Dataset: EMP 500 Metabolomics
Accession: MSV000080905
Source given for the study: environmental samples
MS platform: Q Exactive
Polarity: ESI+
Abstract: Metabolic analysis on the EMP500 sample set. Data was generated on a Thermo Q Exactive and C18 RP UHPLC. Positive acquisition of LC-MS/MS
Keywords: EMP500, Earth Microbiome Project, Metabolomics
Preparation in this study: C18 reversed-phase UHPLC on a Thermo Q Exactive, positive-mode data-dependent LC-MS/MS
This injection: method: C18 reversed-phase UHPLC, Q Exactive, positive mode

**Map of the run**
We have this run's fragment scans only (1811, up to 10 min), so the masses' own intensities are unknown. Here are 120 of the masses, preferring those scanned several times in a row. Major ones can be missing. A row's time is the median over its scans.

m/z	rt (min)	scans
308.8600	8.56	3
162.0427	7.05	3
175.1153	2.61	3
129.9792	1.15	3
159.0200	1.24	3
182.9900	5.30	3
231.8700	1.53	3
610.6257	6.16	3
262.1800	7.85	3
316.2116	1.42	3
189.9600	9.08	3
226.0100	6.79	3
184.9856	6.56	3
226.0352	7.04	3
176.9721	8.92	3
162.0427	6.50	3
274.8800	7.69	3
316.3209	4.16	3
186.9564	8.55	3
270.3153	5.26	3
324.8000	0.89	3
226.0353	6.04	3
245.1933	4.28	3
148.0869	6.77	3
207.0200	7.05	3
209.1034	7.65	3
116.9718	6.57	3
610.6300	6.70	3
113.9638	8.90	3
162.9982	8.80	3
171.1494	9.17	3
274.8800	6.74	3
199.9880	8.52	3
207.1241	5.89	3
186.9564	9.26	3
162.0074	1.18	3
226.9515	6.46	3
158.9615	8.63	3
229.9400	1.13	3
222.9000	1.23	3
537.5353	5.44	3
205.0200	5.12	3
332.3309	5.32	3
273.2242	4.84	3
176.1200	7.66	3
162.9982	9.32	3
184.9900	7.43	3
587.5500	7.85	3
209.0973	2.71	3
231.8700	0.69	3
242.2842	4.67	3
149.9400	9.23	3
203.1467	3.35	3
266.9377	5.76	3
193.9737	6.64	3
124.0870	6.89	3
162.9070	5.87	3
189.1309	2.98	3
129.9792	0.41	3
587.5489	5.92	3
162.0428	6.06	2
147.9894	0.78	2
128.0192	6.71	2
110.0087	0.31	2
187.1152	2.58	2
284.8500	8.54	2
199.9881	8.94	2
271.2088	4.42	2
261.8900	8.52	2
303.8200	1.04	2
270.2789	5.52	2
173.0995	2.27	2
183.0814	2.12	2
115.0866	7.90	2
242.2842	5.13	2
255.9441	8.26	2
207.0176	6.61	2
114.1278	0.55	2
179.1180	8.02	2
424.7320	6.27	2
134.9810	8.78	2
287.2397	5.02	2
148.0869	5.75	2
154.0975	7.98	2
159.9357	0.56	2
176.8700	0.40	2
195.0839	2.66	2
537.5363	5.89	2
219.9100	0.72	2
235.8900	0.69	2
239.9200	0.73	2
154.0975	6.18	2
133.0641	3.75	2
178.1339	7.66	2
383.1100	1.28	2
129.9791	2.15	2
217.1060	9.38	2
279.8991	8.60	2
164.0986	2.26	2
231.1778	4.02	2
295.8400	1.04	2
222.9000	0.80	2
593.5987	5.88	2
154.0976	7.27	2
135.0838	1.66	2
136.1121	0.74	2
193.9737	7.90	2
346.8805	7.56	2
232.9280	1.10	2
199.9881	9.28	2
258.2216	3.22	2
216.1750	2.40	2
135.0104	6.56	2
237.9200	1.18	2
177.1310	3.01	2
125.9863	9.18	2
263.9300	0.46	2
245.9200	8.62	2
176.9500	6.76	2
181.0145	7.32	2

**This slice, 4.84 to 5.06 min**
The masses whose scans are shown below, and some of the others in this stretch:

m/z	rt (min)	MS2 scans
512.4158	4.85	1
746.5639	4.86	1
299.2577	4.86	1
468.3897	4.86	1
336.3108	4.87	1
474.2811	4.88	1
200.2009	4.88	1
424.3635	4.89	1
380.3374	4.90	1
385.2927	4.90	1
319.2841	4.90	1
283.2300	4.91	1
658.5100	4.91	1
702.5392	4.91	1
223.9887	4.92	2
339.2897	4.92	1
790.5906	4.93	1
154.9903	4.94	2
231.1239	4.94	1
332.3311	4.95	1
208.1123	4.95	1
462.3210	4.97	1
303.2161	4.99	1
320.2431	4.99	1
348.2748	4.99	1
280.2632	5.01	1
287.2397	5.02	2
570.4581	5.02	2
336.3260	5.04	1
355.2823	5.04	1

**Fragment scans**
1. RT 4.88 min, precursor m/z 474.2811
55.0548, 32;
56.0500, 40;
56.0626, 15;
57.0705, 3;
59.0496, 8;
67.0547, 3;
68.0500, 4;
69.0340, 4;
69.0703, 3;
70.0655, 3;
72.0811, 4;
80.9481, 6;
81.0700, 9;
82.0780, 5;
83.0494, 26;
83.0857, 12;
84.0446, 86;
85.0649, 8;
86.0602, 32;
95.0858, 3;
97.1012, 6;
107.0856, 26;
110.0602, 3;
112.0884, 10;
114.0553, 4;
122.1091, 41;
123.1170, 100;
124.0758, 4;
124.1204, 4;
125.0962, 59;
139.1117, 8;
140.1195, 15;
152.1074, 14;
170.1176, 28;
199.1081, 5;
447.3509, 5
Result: Ion C22H40N3O8+, likely [M+NH4]+ of C22H36N2O8; structure open. This ion alone may not settle the call. (p = 0.77).
Peak assignments:
55.0548: C4H7+
56.0500: C3H6N+
59.0496: C3H7O+
81.0700: C6H9+
83.0494: C5H7O+
83.0857: C6H11+
84.0446: C4H6NO+
85.0649: C5H9O+
86.0602: C4H8NO+
97.1012: C7H13+
107.0856: C8H11+
114.0553: C5H8NO2+
123.1170: C9H15+
124.0758: C7H10NO+
125.0962: C8H13O+
139.1117: C9H15O+
152.1074: C9H14NO+
170.1176: C9H16NO2+
199.1081: C9H15N2O3+

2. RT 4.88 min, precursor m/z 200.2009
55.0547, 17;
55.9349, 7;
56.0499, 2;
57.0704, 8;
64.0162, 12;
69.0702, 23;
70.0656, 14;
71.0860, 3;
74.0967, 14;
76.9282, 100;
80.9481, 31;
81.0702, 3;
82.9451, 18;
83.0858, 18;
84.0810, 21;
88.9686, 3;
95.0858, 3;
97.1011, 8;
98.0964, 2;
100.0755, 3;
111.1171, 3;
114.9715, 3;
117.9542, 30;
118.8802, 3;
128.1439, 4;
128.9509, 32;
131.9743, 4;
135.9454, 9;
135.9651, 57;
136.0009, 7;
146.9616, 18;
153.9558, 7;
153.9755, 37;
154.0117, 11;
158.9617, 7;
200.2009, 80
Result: Ion C12H26NO+, likely [M+H]+ of C12H25NO; structure open. Much of the strong signal is not assigned to this ion.

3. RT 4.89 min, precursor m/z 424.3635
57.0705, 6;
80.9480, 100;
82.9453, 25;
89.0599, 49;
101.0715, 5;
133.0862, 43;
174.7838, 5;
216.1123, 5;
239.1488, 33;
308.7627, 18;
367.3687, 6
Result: Tentative composition C22H50NO6+. Much of the strong signal is not assigned to this ion.

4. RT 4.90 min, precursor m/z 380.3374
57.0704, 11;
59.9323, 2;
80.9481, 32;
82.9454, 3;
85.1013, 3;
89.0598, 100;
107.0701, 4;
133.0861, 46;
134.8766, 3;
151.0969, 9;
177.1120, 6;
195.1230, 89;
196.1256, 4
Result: Tentatively 3,6,9,12-Tetraoxatetracosan-1-ol, CCCCCCCCCCCCOCCOCCOCCOCCO or a related isomer (C20H42O5, [M+NH4]+). (p = 0.68).
Peak assignments:
57.0704: C4H9+
151.0969: C6H15O4+
195.1230: C8H19O5+

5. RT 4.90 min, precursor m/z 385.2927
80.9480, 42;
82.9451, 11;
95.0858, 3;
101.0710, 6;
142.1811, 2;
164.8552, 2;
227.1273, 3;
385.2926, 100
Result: Comes out with scan 4, and together they fit one molecule, C20H42O5, as [M+NH4]+ there and [M+Na]+ here. The ion is then C20H42NaO5+.

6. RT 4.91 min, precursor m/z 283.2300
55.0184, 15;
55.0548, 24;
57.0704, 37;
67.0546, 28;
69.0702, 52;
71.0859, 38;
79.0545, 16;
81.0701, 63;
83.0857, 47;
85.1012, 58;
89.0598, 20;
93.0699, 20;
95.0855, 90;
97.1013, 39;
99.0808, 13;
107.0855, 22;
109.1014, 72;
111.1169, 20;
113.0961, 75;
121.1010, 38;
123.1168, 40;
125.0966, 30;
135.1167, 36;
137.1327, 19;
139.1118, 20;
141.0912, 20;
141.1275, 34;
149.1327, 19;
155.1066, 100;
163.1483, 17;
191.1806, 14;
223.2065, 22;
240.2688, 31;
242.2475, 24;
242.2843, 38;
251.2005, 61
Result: Fragments with one fitting formula: 83.0857 C6H11+, 81.0701 C6H9+, 79.0545 C6H7+, 71.0859 C5H11+, 69.0702 C5H9+, 67.0546 C5H7+, 57.0704 C4H9+, 55.0548 C4H7+, 55.0184 C3H3O+. No confident formula. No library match.

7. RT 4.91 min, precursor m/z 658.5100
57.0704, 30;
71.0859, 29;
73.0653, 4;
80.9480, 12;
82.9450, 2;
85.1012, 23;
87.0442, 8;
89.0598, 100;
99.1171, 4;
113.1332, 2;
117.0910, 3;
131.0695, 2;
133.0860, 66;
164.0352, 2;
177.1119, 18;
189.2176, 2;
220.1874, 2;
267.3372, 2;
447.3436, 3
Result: Tentatively C13-Alcohol-10-ethoxylate, CCCCCCCCCCCCCOCCOCCOCCOCCOCCOCCOCCOCCOCCOCCO or a related isomer (C33H68O11, [M+NH4]+). (p = 0.52).
Peak assignments:
57.0704: C4H9+
71.0859: C5H11+
73.0653: C4H9O+
85.1012: C6H13+
87.0442: C4H7O2+
89.0598: C4H9O2+
99.1171: C7H15+
133.0860: C6H13O3+
177.1119: C8H17O4+
Ranked candidates for C33H68O11 [M+NH4]+:
C13-Alcohol-10-ethoxylate, CCCCCCCCCCCCCOCCOCCOCCOCCOCCOCCOCCOCCOCCOCCO: 0.38
CC(C)CCCCCCCCCCOCCOCCOCCOCCOCCOCCOCCOCCOCCOCCO: 0.04
other: 0.58

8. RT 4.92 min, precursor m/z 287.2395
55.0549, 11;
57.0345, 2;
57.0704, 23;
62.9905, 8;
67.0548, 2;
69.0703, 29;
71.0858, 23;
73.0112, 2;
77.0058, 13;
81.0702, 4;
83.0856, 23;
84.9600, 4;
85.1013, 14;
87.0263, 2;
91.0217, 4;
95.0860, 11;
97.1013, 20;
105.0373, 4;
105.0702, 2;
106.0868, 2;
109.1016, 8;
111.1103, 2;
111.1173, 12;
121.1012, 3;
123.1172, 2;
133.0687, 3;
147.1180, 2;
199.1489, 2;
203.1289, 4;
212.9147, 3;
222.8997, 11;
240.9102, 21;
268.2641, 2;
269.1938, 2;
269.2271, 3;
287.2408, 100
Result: Fragments with one fitting formula: 147.1180 C11H15+, 111.1173 C8H15+, 97.1013 C7H13+, 85.1013 C6H13+, 83.0856 C6H11+, 81.0702 C6H9+, 71.0858 C5H11+, 69.0703 C5H9+, 67.0548 C5H7+, 57.0704 C4H9+, 57.0345 C3H5O+, 55.0549 C4H7+. Ranked ion formulas (unconfirmed): C17H35OS+ 0.17. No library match.

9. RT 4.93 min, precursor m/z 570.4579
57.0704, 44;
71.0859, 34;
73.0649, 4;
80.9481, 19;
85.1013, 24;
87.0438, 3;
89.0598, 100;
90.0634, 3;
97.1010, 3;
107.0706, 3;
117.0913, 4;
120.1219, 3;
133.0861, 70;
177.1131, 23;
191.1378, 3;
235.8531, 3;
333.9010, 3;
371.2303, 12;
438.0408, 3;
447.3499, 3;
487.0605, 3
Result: Tentatively CCCCCCCCCCCCCOCCOCCOCCOCCOCCOCCOCCOCCO or a related isomer (C29H60O9, [M+NH4]+). (p = 0.54).
Peak assignments:
57.0704: C4H9+
71.0859: C5H11+
85.1013: C6H13+
89.0598: C4H9O2+
117.0913: C6H13O2+
133.0861: C6H13O3+
177.1131: C8H17O4+
371.2303: C16H35O9+

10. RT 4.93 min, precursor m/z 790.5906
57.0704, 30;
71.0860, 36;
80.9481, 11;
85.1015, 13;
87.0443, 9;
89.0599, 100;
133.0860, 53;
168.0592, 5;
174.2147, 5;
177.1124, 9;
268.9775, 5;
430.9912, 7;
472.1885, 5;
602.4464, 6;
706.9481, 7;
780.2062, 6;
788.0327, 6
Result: Ion C39H84NO14+, likely [M+NH4]+ of C39H80O14; structure open. (p = 0.86).
Peak assignments:
57.0704: C4H9+
71.0860: C5H11+
85.1015: C6H13+
87.0443: C4H7O2+
89.0599: C4H9O2+
133.0860: C6H13O3+
177.1124: C8H17O4+
Ranked candidates for C39H80O14 [M+NH4]+:
CCCCCCCCCCCCCOCCOCCOCCOCCOCCOCCOCCOCCOCCOCCOCCOCCOCCO: 0.26
CC(C)CCCCCCCCCCOCCOCCOCCOCCOCCOCCOCCOCCOCCOCCOCCOCCOCCO: 0.05
other: 0.69

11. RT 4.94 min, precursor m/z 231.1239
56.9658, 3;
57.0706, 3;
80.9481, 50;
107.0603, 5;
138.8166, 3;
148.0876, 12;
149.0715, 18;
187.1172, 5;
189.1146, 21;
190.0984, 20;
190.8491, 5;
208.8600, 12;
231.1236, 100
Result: Ion formula C12H15N4O+; adduct and structure open. A better scan would help confirm this. (p = 0.98).
Peak assignments:
57.0706: C4H9+
107.0603: C6H7N2+
148.0876: C8H10N3+
149.0715: C8H9N2O+
189.1146: C10H13N4+
190.0984: C10H12N3O+
231.1236: C12H15N4O+ (precursor)

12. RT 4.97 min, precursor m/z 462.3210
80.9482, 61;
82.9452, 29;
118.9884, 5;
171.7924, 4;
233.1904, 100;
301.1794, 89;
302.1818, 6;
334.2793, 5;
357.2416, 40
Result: Tentative composition C27H44NO5+. (p = 0.61).
Peak assignments:
233.1904: C16H25O+
301.1794: C19H25O3+
357.2416: C23H33O3+

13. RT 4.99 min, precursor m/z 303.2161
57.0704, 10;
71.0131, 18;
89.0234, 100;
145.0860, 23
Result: Tentatively dibutyl 2-butoxybutanedioate, CCCCOC(=O)CC(OCCCC)C(=O)OCCCC (C16H30O5, [M+H]+). (p = 0.60).
Peak assignments:
57.0704: C4H9+
71.0131: C3H3O2+
89.0234: C3H5O3+
145.0860: C7H13O3+
Ranked candidates for C16H30O5 [M+H]+:
dibutyl 2-butoxybutanedioate, CCCCOC(=O)CC(OCCCC)C(=O)OCCCC: 0.60
bis(2-methylpropyl) 2-(2-methylpropoxy)butanedioate, CC(C)COC(=O)CC(OCC(C)C)C(=O)OCC(C)C: 0.09
other: 0.31

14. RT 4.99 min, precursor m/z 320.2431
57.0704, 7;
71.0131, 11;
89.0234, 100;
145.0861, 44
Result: Elutes with scan 13, and the two masses fit one molecule, C16H30O5, as [M+H]+ there and [M+NH4]+ here. Tentatively dibutyl 2-butoxybutanedioate, CCCCOC(=O)CC(OCCCC)C(=O)OCCCC (C16H30O5, [M+NH4]+). (p = 0.55).
Peak assignments:
57.0704: C4H9+
71.0131: C3H3O2+
89.0234: C3H5O3+
145.0861: C7H13O3+
Ranked candidates for C16H30O5 [M+NH4]+:
dibutyl 2-butoxybutanedioate, CCCCOC(=O)CC(OCCCC)C(=O)OCCCC: 0.55
bis(2-methylpropyl) 2-(2-methylpropoxy)butanedioate, CC(C)COC(=O)CC(OCC(C)C)C(=O)OCC(C)C: 0.15
bis(2-methylpropyl) 2-butoxybutanedioate, CCCCOC(CC(=O)OCC(C)C)C(=O)OCC(C)C: 0.04
other: 0.26

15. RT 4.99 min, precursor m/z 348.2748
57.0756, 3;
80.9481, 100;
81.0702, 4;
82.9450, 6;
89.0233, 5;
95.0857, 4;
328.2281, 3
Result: Tentative composition C18H38NO5+. A better scan would help confirm this. Much of the strong signal is not assigned to this ion.

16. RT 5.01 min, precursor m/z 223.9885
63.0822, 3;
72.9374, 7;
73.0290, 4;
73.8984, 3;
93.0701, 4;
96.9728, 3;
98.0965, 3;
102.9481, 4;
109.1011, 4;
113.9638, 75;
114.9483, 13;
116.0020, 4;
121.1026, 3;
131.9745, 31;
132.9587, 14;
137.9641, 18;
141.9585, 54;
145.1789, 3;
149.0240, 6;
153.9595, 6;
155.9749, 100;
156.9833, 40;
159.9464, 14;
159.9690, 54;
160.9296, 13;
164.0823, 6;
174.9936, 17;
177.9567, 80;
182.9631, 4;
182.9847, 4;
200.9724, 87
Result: Reads as inorganic or metal-containing ion. (p = 0.80)

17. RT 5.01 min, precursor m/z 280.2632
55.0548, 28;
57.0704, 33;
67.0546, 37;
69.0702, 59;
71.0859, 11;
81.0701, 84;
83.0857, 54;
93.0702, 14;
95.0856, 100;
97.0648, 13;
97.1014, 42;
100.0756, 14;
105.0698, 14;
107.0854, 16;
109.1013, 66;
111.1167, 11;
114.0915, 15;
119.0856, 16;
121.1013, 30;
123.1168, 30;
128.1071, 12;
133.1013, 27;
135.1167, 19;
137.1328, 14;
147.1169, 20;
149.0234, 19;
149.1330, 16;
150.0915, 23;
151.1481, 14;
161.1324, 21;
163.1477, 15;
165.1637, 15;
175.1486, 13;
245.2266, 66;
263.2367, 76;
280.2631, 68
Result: Tentatively the lipid FA 18:2 amide (C18H33NO, [M+H]+). (p = 0.66).
Peak assignments:
55.0548: C4H7+
57.0704: C4H9+
67.0546: C5H7+
69.0702: C5H9+
71.0859: C5H11+
81.0701: C6H9+
83.0857: C6H11+
93.0702: C7H9+
95.0856: C7H11+
97.0648: C6H9O+
97.1014: C7H13+
100.0756: C5H10NO+
105.0698: C8H9+
107.0854: C8H11+
109.1013: C8H13+
111.1167: C8H15+
114.0915: C6H12NO+
119.0856: C9H11+
121.1013: C9H13+
123.1168: C9H15+
128.1071: C7H14NO+
133.1013: C10H13+
135.1167: C10H15+
137.1328: C10H17+
147.1169: C11H15+
149.1330: C11H17+
151.1481: C11H19+
163.1477: C12H19+
165.1637: C12H21+
245.2266: C18H29+
263.2367: C18H31O+
280.2631: C18H34NO+ (precursor)

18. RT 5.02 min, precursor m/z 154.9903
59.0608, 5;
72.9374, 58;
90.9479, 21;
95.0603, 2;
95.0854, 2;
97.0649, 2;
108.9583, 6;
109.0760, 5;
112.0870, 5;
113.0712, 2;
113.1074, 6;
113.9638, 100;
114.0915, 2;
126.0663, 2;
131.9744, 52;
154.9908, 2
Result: Reads as inorganic or metal-containing ion. (p = 0.80)

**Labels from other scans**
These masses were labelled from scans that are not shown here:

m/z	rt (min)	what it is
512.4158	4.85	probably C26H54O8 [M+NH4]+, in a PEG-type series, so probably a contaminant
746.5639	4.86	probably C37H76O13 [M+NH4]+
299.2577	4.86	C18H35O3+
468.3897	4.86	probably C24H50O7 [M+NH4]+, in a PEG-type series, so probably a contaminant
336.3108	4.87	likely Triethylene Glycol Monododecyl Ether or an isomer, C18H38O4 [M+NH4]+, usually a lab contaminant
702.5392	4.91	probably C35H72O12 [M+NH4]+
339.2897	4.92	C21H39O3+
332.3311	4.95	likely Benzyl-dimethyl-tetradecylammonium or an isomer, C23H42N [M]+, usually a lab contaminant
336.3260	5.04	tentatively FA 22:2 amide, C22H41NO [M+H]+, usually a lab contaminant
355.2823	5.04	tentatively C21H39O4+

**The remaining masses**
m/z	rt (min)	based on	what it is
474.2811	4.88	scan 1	probably C22H36N2O8 [M+NH4]+
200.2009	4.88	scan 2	probably C12H25NO [M+H]+ (the spectrum may be mixed)
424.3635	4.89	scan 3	tentatively C22H50NO6+ (the spectrum may be mixed), in a PEG-type series, so probably a contaminant
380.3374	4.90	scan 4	tentatively 3,6,9,12-Tetraoxatetracosan-1-ol or an isomer, C20H42O5 [M+NH4]+, usually a lab contaminant
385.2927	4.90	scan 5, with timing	probably [M+Na]+ of the molecule that gives 380.3374 (tentatively 3,6,9,12-Tetraoxatetracosan-1-ol or an isomer), usually a lab contaminant
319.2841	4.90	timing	probably [M+H]+ of the molecule that gives 336.3108 (likely Triethylene Glycol Monododecyl Ether or an isomer), usually a lab contaminant
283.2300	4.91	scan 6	not assigned
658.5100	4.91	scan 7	tentatively C13-Alcohol-10-ethoxylate or an isomer, C33H68O11 [M+NH4]+, usually a lab contaminant
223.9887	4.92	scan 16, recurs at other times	probably an inorganic or metal-containing ion (perhaps background, or a peak's tail)
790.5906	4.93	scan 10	probably C39H80O14 [M+NH4]+
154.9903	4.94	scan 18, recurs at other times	probably an inorganic or metal-containing ion (perhaps background, or a peak's tail)
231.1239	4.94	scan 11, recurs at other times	probably C12H15N4O+ (perhaps background, or a peak's tail)
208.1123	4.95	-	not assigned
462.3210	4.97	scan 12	tentatively C27H44NO5+
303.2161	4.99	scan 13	tentatively dibutyl 2-butoxybutanedioate, C16H30O5 [M+H]+, usually a lab contaminant
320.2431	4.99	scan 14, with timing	probably [M+NH4]+ of the molecule that gives 303.2161 (tentatively dibutyl 2-butoxybutanedioate), usually a lab contaminant
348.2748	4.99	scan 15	tentatively C18H38NO5+ (the spectrum may be mixed)
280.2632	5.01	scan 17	tentatively FA 18:2 amide, C18H33NO [M+H]+
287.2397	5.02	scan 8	not assigned
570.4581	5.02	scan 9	tentatively CCCCCCCCCCCCCOCCOCCOCCOCCOCCOCCOCCOCCO or an isomer, C29H60O9 [M+NH4]+, usually a lab contaminant

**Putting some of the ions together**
- At 4.87 min, 2 masses probably come from one molecule, likely Triethylene Glycol Monododecyl Ether or an isomer (C18H38O4), usually a lab contaminant: 336.3108 [M+NH4]+ and 319.2841 [M+H]+.
- At 4.90 min, 2 masses probably come from one molecule, tentatively 3,6,9,12-Tetraoxatetracosan-1-ol or an isomer (C20H42O5), usually a lab contaminant: 380.3374 [M+NH4]+ and 385.2927 [M+Na]+.
- At 4.99 min, 2 masses probably come from one molecule, tentatively dibutyl 2-butoxybutanedioate (C16H30O5), usually a lab contaminant: 303.2161 [M+H]+ and 320.2431 [M+NH4]+.